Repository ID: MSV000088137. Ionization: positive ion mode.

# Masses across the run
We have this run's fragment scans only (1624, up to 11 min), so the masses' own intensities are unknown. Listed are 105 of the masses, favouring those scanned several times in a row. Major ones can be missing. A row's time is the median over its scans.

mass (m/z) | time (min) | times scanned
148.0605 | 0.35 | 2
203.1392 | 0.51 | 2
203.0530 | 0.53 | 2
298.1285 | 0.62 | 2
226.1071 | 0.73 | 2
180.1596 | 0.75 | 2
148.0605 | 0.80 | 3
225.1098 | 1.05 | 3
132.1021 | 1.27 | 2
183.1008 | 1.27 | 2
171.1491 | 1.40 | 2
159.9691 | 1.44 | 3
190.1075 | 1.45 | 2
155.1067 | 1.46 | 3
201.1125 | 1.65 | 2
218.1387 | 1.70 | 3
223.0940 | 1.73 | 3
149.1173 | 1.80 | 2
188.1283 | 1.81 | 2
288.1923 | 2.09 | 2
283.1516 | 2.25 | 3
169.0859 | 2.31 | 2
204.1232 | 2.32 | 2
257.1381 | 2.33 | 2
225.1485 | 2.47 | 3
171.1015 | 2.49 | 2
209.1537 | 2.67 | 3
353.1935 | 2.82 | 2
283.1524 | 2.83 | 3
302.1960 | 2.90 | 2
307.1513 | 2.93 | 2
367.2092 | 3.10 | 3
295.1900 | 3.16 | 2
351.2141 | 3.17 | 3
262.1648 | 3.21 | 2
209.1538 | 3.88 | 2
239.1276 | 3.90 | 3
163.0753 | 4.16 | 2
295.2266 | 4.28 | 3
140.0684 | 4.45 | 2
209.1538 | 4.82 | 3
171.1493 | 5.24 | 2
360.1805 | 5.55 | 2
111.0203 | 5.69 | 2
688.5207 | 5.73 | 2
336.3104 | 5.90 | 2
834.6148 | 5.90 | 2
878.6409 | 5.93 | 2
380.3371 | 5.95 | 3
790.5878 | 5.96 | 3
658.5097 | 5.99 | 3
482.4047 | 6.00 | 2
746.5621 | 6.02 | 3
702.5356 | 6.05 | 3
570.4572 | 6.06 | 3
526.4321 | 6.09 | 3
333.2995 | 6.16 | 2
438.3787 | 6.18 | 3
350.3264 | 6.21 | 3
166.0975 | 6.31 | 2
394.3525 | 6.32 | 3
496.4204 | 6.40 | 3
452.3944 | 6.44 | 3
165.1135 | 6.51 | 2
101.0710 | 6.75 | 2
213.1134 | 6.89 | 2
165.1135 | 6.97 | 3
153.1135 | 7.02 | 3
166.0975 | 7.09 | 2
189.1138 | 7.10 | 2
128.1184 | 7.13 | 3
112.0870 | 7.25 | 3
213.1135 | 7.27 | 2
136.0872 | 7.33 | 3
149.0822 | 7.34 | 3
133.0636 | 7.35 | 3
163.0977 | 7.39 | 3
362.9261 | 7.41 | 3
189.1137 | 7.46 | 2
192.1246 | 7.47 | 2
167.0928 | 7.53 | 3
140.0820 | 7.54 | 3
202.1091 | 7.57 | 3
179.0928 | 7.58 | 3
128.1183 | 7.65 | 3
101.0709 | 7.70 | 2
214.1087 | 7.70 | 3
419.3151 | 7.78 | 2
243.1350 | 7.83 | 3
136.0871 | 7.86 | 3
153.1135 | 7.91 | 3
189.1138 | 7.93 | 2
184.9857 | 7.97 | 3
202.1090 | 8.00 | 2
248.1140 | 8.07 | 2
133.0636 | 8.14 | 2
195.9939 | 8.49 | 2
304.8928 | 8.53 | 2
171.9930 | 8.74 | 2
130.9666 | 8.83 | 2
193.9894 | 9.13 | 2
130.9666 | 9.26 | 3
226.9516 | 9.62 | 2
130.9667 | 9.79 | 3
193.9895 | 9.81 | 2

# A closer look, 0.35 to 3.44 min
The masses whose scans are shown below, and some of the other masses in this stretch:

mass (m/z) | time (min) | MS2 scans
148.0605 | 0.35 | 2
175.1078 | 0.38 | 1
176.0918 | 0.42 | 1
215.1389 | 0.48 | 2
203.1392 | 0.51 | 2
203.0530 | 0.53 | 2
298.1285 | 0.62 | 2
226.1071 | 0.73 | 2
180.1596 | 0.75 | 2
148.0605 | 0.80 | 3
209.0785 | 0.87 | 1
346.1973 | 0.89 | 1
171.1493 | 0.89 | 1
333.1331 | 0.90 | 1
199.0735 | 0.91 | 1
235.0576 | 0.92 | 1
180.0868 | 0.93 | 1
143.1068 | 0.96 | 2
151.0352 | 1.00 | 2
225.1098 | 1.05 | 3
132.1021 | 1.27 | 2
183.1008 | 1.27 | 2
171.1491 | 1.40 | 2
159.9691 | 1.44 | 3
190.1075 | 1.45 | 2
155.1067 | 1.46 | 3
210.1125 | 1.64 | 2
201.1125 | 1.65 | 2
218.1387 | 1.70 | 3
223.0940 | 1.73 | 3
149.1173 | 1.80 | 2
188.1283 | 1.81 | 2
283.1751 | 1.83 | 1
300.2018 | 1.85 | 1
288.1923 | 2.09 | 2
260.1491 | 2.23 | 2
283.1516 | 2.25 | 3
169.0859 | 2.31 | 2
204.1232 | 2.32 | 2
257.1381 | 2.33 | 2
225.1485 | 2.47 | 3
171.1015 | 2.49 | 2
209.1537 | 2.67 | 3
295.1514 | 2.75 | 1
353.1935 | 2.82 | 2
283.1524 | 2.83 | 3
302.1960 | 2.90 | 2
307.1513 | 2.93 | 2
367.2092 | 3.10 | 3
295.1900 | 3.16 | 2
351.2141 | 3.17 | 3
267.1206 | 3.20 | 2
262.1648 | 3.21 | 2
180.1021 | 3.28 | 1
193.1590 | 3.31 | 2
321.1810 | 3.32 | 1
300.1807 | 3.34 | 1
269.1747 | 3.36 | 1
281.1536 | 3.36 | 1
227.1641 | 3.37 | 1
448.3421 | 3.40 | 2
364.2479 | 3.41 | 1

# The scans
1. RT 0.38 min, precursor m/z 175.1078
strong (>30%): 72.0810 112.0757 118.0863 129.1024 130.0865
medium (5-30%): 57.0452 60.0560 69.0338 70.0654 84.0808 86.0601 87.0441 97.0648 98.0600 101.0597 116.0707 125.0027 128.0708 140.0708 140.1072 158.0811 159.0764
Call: Ion C7H15N2O3+, likely [M+H]+ of C7H14N2O3; structure open. (p = 0.89). Class: Carboxylic acids and derivatives.
Chance of each structure for C7H14N2O3 [M+H]+: Gly-Val, CC(C)C(NC(=O)CN)C(=O)O (0.12); something else (0.88)
Peaks: 57.0452: C2H5N2+ (loss of C5H10O3); 69.0338: C4H5O+ (loss of C3H10N2O2); 70.0654: C4H8N+ (loss of C3H7NO3); 72.0810: C4H10N+ (loss of C3H5NO3); 84.0808: C5H10N+ (loss of C2H5NO3); 86.0601: C4H8NO+ (loss of C3H7NO2); 87.0441: C4H7O2+ (loss of C3H8N2O); 97.0648: C6H9O+ (loss of CH6N2O2); 98.0600: C5H8NO+ (loss of C2H7NO2); 101.0597: C5H9O2+ (loss of C2H6N2O); 112.0757: C6H10NO+ (loss of CH5NO2); 116.0707: C5H10NO2+ (loss of C2H5NO); 118.0863: C5H12NO2+ (loss of C2H3NO); 128.0708: C6H10NO2+ (loss of CH5NO); 129.1024: C6H13N2O+ (loss of CH2O2); 130.0865: C6H12NO2+ (loss of CH3NO); 140.0708: C7H10NO2+ (loss of H2O + NH3); 158.0811: C7H12NO3+ (loss of NH3); 159.0764: C6H11N2O3+ (loss of CH4)

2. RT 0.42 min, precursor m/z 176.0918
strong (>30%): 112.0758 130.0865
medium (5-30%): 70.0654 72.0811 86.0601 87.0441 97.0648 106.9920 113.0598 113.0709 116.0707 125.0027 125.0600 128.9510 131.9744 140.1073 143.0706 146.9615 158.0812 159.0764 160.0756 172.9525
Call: Ion C7H14NO4+, likely [M+H]+ of C7H13NO4; structure open. (p = 0.98). Class: Carboxylic acids and derivatives.
Chance of each structure for C7H13NO4 [M+H]+: 2-aminoheptanedioic acid, NC(CCCCC(=O)O)C(=O)O (0.14); something else (0.86)
Peaks: 70.0654: C4H8N+ (loss of C3H6O4); 72.0811: C4H10N+ (loss of C3H4O4); 86.0601: C4H8NO+ (loss of C3H6O3); 87.0441: C4H7O2+ (loss of C3H7NO2); 97.0648: C6H9O+ (loss of CH5NO3); 112.0758: C6H10NO+ (loss of CH2O2 + H2O); 113.0598: C6H9O2+ (loss of CH5NO2); 116.0707: C5H10NO2+ (loss of C2H4O2); 130.0865: C6H12NO2+ (loss of CH2O2); 158.0812: C7H12NO3+ (loss of H2O)

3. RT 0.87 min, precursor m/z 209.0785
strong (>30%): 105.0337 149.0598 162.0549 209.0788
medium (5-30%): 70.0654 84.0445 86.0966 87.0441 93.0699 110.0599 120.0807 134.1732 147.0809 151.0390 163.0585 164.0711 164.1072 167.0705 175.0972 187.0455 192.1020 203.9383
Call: Fragments with one fitting formula: 167.0705 C9H11O3+, 93.0699 C7H9+, 87.0441 C4H7O2+, 84.0445 C4H6NO+, 70.0654 C4H8N+. No formula scored well. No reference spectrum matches.

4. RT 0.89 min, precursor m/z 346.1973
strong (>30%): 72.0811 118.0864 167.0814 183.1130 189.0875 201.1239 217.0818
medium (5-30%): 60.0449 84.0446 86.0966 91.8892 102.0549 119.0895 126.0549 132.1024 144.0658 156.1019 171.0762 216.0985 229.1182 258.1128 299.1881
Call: Tentatively Glu-Val-Val, CC(C)C(NC(=O)C(NC(=O)C(N)CCC(=O)O)C(C)C)C(=O)O or a related isomer (C15H27N3O6, [M+H]+). (p = 0.52).
Chance of each structure for C15H27N3O6 [M+H]+: Glu-Val-Val, CC(C)C(NC(=O)C(NC(=O)C(N)CCC(=O)O)C(C)C)C(=O)O (0.41); something else (0.59)
Peaks: 60.0449: C2H6NO+; 72.0811: C4H10N+; 84.0446: C4H6NO+; 86.0966: C5H12N+; 102.0549: C4H8NO2+; 118.0864: C5H12NO2+; 126.0549: C6H8NO2+; 132.1024: C6H14NO2+; 144.0658: C6H10NO3+; 156.1019: C8H14NO2+ (loss of C7H14N2O4); 167.0814: C8H11N2O2+ (loss of C7H17NO4); 171.0762: C7H11N2O3+ (loss of C8H17NO3); 183.1130: C9H15N2O2+ (loss of C6H13NO4); 189.0875: C7H13N2O4+ (loss of C8H15NO2); 201.1239: C9H17N2O3+ (loss of C6H11NO3); 216.0985: C8H14N3O4+ (loss of C7H14O2); 217.0818: C8H13N2O5+ (loss of C7H15NO); 229.1182: C10H17N2O4+ (loss of C5H11NO2)

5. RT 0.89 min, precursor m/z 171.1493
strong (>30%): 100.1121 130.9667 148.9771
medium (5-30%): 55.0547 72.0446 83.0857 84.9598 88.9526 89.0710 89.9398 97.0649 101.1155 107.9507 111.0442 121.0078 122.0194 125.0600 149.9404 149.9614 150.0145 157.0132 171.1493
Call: Ion C9H19N2O+, likely [M+H]+ of C9H18N2O; structure open. (p = 0.79).
Peaks: 55.0547: C4H7+ (loss of C5H12N2O); 72.0446: C3H6NO+ (loss of C6H13N); 83.0857: C6H11+ (loss of C3H8N2O); 89.0710: C3H9N2O+ (loss of C6H10); 97.0649: C6H9O+ (loss of C3H10N2); 100.1121: C6H14N+ (loss of C3H5NO); 171.1493: C9H19N2O+ precursor

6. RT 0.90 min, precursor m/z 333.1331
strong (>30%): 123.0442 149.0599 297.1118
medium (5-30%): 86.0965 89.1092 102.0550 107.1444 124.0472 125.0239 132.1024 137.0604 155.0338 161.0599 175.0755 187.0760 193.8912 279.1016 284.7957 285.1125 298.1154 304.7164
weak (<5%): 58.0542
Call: Losses from the precursor: 2 H2O to 297.1118, 3 H2O to 279.1016. Fragments with one fitting formula: 155.0338 C7H7O4+, 132.1024 C6H14NO2+, 125.0239 C6H5O3+, 123.0442 C7H7O2+, 102.0550 C4H8NO2+, 86.0965 C5H12N+. No formula scored well. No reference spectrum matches.

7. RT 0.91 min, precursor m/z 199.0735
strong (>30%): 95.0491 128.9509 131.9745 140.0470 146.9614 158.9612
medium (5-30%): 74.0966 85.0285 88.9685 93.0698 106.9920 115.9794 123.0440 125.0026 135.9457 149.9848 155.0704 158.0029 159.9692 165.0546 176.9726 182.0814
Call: Likely calcium adduct ion: CaC5H16N2O2Na+. This scan alone may not settle the call. (p = 0.72)

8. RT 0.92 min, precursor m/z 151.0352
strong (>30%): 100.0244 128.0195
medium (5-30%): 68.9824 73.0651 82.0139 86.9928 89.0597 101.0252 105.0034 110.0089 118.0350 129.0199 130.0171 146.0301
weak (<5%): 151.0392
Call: Likely magnesium adduct ion: MgC5H7N2O2+. (p = 0.79)

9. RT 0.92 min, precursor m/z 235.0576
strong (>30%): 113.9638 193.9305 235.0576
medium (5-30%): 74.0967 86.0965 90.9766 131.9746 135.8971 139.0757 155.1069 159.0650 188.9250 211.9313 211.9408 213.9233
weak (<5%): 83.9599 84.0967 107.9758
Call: Reads as inorganic or metal-containing ion. (p = 0.80)

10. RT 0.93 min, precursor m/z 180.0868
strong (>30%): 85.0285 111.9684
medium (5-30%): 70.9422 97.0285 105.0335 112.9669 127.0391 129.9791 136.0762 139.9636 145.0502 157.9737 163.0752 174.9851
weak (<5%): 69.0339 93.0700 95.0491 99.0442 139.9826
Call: Best ion formula, uncertain: C6H14NO5+. Some main peaks are unassigned, so the spectrum may be mixed.

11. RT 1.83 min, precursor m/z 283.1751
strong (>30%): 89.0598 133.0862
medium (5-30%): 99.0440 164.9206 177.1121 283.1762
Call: The ion is C12H27O7+. (p = 1.00).
Peaks: 89.0598: C4H9O2+ (loss of C8H18O5); 99.0440: C5H7O2+; 133.0862: C6H13O3+ (loss of C6H14O4); 177.1121: C8H17O4+ (loss of C4H10O3); 283.1762: C12H27O7+ precursor

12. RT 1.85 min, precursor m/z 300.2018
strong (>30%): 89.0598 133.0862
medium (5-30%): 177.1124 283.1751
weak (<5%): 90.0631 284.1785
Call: C12H26O7, seen as [M+NH4]+; assigned to Hexaethylene glycol, OCCOCCOCCOCCOCCOCCO. (p = 0.94). Class: Organooxygen compounds.
Chance of each structure for C12H26O7 [M+NH4]+: Hexaethylene glycol, OCCOCCOCCOCCOCCOCCO (0.94); something else (0.06)
Peaks: 89.0598: C4H9O2+; 133.0862: C6H13O3+; 283.1751: C12H27O7+ (loss of NH3)

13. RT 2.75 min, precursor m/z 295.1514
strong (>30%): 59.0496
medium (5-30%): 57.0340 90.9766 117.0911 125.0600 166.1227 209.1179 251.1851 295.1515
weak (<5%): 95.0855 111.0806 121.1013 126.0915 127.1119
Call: The ion is C14H24NaO5+. Another ion of the same compound would help confirm this. (p = 0.90).
Peaks: 57.0340: C3H5O+; 59.0496: C3H7O+; 95.0855: C7H11+; 111.0806: C7H11O+ (loss of C7H13NaO4); 117.0911: C6H13O2+ (loss of C8H11NaO3); 121.1013: C9H13+ (loss of C5H11NaO5); 125.0600: C7H9O2+ (loss of C7H15NaO3); 127.1119: C8H15O+ (loss of C6H9NaO4); 209.1179: C12H17O3+; 295.1515: C14H24NaO5+ precursor

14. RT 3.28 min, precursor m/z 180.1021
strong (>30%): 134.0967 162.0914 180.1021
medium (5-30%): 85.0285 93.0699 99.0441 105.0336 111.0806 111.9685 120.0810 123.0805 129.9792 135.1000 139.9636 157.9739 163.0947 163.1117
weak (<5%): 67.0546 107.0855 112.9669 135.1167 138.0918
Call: Ion C10H14NO2+, likely [M+H]+ of C10H13NO2; structure open. (p = 0.96).
Peaks: 67.0546: C5H7+ (loss of C5H7NO2); 85.0285: C4H5O2+ (loss of C6H9N); 93.0699: C7H9+ (loss of C3H5NO2); 99.0441: C5H7O2+ (loss of C5H7N); 105.0336: C7H5O+ (loss of C3H9NO); 107.0855: C8H11+ (loss of C2H3NO2); 111.0806: C7H11O+ (loss of C3H3NO); 120.0810: C8H10N+ (loss of C2H4O2); 123.0805: C8H11O+ (loss of C2H3NO); 134.0967: C9H12N+ (loss of CH2O2); 138.0918: C8H12NO+ (loss of C2H2O); 162.0914: C10H12NO+ (loss of H2O); 180.1021: C10H14NO2+ precursor

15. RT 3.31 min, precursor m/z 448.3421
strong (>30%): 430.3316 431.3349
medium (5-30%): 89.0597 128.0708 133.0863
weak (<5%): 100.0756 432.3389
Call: The ion is C27H46NO4+. (p = 0.91). Class: Steroids and steroid derivatives.
Peaks: 100.0756: C5H10NO+; 128.0708: C6H10NO2+; 430.3316: C27H44NO3+ (loss of H2O)

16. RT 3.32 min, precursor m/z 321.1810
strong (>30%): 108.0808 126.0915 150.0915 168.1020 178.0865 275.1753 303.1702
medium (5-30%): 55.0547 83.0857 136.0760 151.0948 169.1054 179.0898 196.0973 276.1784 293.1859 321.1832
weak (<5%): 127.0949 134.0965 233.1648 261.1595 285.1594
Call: Ion C17H25N2O4+, likely [M+H]+ of C17H24N2O4; structure open. (p = 0.92).
Peaks: 55.0547: C4H7+; 83.0857: C6H11+; 108.0808: C7H10N+; 126.0915: C7H12NO+ (loss of C10H13NO3); 134.0965: C9H12N+ (loss of C8H13NO4); 136.0760: C8H10NO+ (loss of C9H15NO3); 150.0915: C9H12NO+ (loss of C8H13NO3); 168.1020: C9H14NO2+ (loss of C8H11NO2); 178.0865: C10H12NO2+ (loss of C7H13NO2); 196.0973: C10H14NO3+ (loss of C7H11NO); 233.1648: C14H21N2O+ (loss of C3H4O3); 261.1595: C15H21N2O2+ (loss of C2H4O2); 275.1753: C16H23N2O2+ (loss of CH2O2); 285.1594: C17H21N2O2+ (loss of 2 H2O); 293.1859: C16H25N2O3+ (loss of CO); 303.1702: C17H23N2O3+ (loss of H2O); 321.1832: C17H25N2O4+ precursor

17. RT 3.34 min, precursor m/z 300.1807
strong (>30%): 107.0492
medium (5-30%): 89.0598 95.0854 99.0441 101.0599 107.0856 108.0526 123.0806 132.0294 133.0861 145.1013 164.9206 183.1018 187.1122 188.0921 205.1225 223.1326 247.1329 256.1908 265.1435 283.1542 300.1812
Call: Ion C15H26NO5+, likely [M+NH4]+ of C15H22O5; structure open. (p = 0.93).
Peaks: 89.0598: C4H9O2+; 95.0854: C7H11+; 99.0441: C5H7O2+; 101.0599: C5H9O2+ (loss of C10H17NO3); 107.0492: C7H7O+ (loss of C8H19NO4); 107.0856: C8H11+ (loss of C7H15NO5); 123.0806: C8H11O+ (loss of C7H15NO4); 133.0861: C6H13O3+ (loss of C9H13NO2); 145.1013: C11H13+; 183.1018: C10H15O3+ (loss of C5H11NO2); 187.1122: C13H15O+; 188.0921: C8H14NO4+ (loss of C7H12O); 205.1225: C13H17O2+; 223.1326: C13H19O3+ (loss of C2H7NO2); 247.1329: C15H19O3+ (loss of 2 H2O + NH3); 256.1908: C14H26NO3+ (loss of CO2); 265.1435: C15H21O4+ (loss of H2O + NH3); 283.1542: C15H23O5+ (loss of NH3); 300.1812: C15H26NO5+ precursor

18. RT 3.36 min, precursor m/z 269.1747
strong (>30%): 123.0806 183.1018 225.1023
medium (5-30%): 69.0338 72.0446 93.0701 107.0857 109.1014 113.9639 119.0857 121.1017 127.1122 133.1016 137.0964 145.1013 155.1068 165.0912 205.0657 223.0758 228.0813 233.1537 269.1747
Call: The ion is C15H25O4+. (p = 1.00).
Peaks: 69.0338: C4H5O+; 93.0701: C7H9+ (loss of C8H16O4); 107.0857: C8H11+ (loss of C7H14O4); 109.1014: C8H13+ (loss of C7H12O4); 119.0857: C9H11+ (loss of C6H14O4); 121.1017: C9H13+ (loss of C6H12O4); 123.0806: C8H11O+ (loss of C7H14O3); 127.1122: C8H15O+ (loss of C7H10O3); 133.1016: C10H13+ (loss of C5H12O4); 137.0964: C9H13O+ (loss of C6H12O3); 145.1013: C11H13+; 155.1068: C9H15O2+ (loss of C6H10O2); 165.0912: C10H13O2+ (loss of C5H12O2); 183.1018: C10H15O3+ (loss of C5H10O); 233.1537: C15H21O2+ (loss of 2 H2O); 269.1747: C15H25O4+ precursor

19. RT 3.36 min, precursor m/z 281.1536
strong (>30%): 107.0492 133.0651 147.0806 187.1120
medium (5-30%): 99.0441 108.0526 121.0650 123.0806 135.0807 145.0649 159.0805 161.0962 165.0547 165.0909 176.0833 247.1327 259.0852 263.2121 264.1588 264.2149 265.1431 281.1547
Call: The ion is C19H21O2+. (p = 0.98).
Peaks: 99.0441: C5H7O2+ (loss of C14H14); 107.0492: C7H7O+ (loss of C12H14O); 121.0650: C8H9O+ (loss of C11H12O); 123.0806: C8H11O+ (loss of C11H10O); 133.0651: C9H9O+ (loss of C10H12O); 135.0807: C9H11O+ (loss of C10H10O); 145.0649: C10H9O+ (loss of C9H12O); 147.0806: C10H11O+ (loss of C9H10O); 159.0805: C11H11O+ (loss of C8H10O); 161.0962: C11H13O+ (loss of C8H8O); 165.0909: C10H13O2+ (loss of C9H8); 176.0833: C11H12O2+•; 187.1120: C13H15O+ (loss of C6H6O); 281.1547: C19H21O2+ precursor

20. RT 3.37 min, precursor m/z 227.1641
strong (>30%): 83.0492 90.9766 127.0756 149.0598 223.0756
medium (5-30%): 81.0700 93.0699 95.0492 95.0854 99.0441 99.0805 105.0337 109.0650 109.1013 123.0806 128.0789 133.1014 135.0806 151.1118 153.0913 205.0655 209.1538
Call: Ion C13H23O3+, likely [M+H]+ of C13H22O3; structure open. (p = 0.92).
Peaks: 81.0700: C6H9+ (loss of C7H14O3); 83.0492: C5H7O+ (loss of C8H16O2); 93.0699: C7H9+ (loss of C6H14O3); 95.0492: C6H7O+ (loss of C7H16O2); 95.0854: C7H11+ (loss of C6H12O3); 99.0441: C5H7O2+ (loss of C8H16O); 99.0805: C6H11O+ (loss of C7H12O2); 105.0337: C7H5O+; 109.0650: C7H9O+ (loss of C6H14O2); 109.1013: C8H13+ (loss of C5H10O3); 123.0806: C8H11O+ (loss of C5H12O2); 127.0756: C7H11O2+ (loss of C6H12O); 133.1014: C10H13+; 151.1118: C10H15O+ (loss of C3H8O2); 153.0913: C9H13O2+ (loss of C4H10O); 209.1538: C13H21O2+ (loss of H2O)

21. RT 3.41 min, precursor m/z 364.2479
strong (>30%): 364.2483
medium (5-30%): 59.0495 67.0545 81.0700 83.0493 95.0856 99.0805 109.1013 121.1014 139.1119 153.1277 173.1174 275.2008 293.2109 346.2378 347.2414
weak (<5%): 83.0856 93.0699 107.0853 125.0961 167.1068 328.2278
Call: The ion is C21H34NO4+. (p = 0.97).
Peaks: 59.0495: C3H7O+; 67.0545: C5H7+; 81.0700: C6H9+; 83.0493: C5H7O+; 83.0856: C6H11+; 93.0699: C7H9+; 95.0856: C7H11+; 99.0805: C6H11O+; 107.0853: C8H11+; 109.1013: C8H13+; 121.1014: C9H13+; 125.0961: C8H13O+; 139.1119: C9H15O+; 153.1277: C10H17O+; 167.1068: C10H15O2+ (loss of C11H19NO2); 173.1174: C9H17O3+ (loss of C12H17NO); 275.2008: C18H27O2+ (loss of C3H7NO2); 293.2109: C18H29O3+ (loss of C3H5NO); 328.2278: C21H30NO2+ (loss of 2 H2O); 346.2378: C21H32NO3+ (loss of H2O); 364.2483: C21H34NO4+ precursor

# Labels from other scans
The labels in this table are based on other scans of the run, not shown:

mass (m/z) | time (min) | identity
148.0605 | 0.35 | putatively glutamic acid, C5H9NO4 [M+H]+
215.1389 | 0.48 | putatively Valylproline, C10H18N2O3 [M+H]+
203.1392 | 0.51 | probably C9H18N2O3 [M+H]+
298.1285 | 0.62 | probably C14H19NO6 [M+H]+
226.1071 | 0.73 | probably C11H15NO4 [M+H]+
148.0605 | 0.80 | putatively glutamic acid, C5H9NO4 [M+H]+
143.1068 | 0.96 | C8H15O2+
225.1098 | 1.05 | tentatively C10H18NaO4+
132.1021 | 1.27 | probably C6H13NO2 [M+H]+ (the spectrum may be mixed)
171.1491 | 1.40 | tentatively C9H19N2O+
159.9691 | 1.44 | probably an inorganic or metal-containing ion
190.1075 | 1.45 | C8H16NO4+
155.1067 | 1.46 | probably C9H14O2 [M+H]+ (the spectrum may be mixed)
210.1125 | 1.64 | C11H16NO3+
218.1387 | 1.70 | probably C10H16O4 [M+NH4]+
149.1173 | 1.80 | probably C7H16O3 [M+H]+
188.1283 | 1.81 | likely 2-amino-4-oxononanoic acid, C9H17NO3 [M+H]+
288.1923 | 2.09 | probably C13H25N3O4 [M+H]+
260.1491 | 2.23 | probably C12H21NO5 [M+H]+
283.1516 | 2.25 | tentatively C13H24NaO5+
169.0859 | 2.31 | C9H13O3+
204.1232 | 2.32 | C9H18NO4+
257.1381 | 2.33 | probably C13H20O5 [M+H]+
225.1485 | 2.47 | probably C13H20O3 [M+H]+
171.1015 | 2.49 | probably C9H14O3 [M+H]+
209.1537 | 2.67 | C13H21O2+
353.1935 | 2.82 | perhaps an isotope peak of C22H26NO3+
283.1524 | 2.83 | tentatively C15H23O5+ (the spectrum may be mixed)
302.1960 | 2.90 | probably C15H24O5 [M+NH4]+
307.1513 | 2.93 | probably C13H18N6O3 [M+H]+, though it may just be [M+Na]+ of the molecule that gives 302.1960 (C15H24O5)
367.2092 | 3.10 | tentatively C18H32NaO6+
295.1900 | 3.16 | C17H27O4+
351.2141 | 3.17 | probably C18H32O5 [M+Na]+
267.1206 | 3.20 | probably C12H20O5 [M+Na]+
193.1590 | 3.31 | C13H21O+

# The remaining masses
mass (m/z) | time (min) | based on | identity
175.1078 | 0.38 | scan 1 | probably C7H14N2O3 [M+H]+
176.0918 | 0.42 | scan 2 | probably C7H13NO4 [M+H]+
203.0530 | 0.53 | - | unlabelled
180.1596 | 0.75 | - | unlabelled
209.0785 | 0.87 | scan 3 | unlabelled
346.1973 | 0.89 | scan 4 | tentatively Glu-Val-Val or an isomer, C15H27N3O6 [M+H]+
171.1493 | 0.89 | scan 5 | probably C9H18N2O [M+H]+
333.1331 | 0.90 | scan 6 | unlabelled
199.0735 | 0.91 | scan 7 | probably a calcium adduct ion
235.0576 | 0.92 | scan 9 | probably an inorganic or metal-containing ion
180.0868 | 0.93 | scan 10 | tentatively C6H14NO5+ (the spectrum may be mixed)
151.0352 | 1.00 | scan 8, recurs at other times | probably a magnesium adduct ion (perhaps background, or a peak's tail)
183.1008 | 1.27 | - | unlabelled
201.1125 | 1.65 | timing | probably [M+H]+ of the molecule that gives 218.1387 (C10H16O4)
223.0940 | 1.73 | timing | probably [M+Na]+ of the molecule that gives 218.1387 (C10H16O4)
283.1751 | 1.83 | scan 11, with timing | probably [M+H]+ of the molecule that gives 300.2018 (Hexaethylene glycol), usually a lab contaminant
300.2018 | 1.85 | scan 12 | Hexaethylene glycol, C12H26O7 [M+NH4]+, usually a lab contaminant
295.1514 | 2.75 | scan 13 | probably C14H24NaO5+
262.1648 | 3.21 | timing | probably [M+NH4]+ of the molecule that gives 267.1206 (C12H20O5)
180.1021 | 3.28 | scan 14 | probably C10H13NO2 [M+H]+
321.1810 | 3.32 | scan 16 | probably C17H24N2O4 [M+H]+
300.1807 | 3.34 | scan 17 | probably C15H22O5 [M+NH4]+
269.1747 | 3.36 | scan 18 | C15H25O4+
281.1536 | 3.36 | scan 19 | C19H21O2+
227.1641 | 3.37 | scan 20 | probably C13H22O3 [M+H]+
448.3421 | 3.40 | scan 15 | C27H46NO4+
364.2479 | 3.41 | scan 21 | C21H34NO4+

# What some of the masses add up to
- At 1.70 min, 3 masses probably come from one molecule, C10H16O4: 218.1387 [M+NH4]+, 201.1125 [M+H]+ and 223.0940 [M+Na]+.
- At 1.85 min, 2 masses probably come from one molecule, Hexaethylene glycol (C12H26O7), usually a lab contaminant: 300.2018 [M+NH4]+ and 283.1751 [M+H]+.
- At 3.20 min, 2 masses probably come from one molecule, C12H20O5: 267.1206 [M+Na]+ and 262.1648 [M+NH4]+.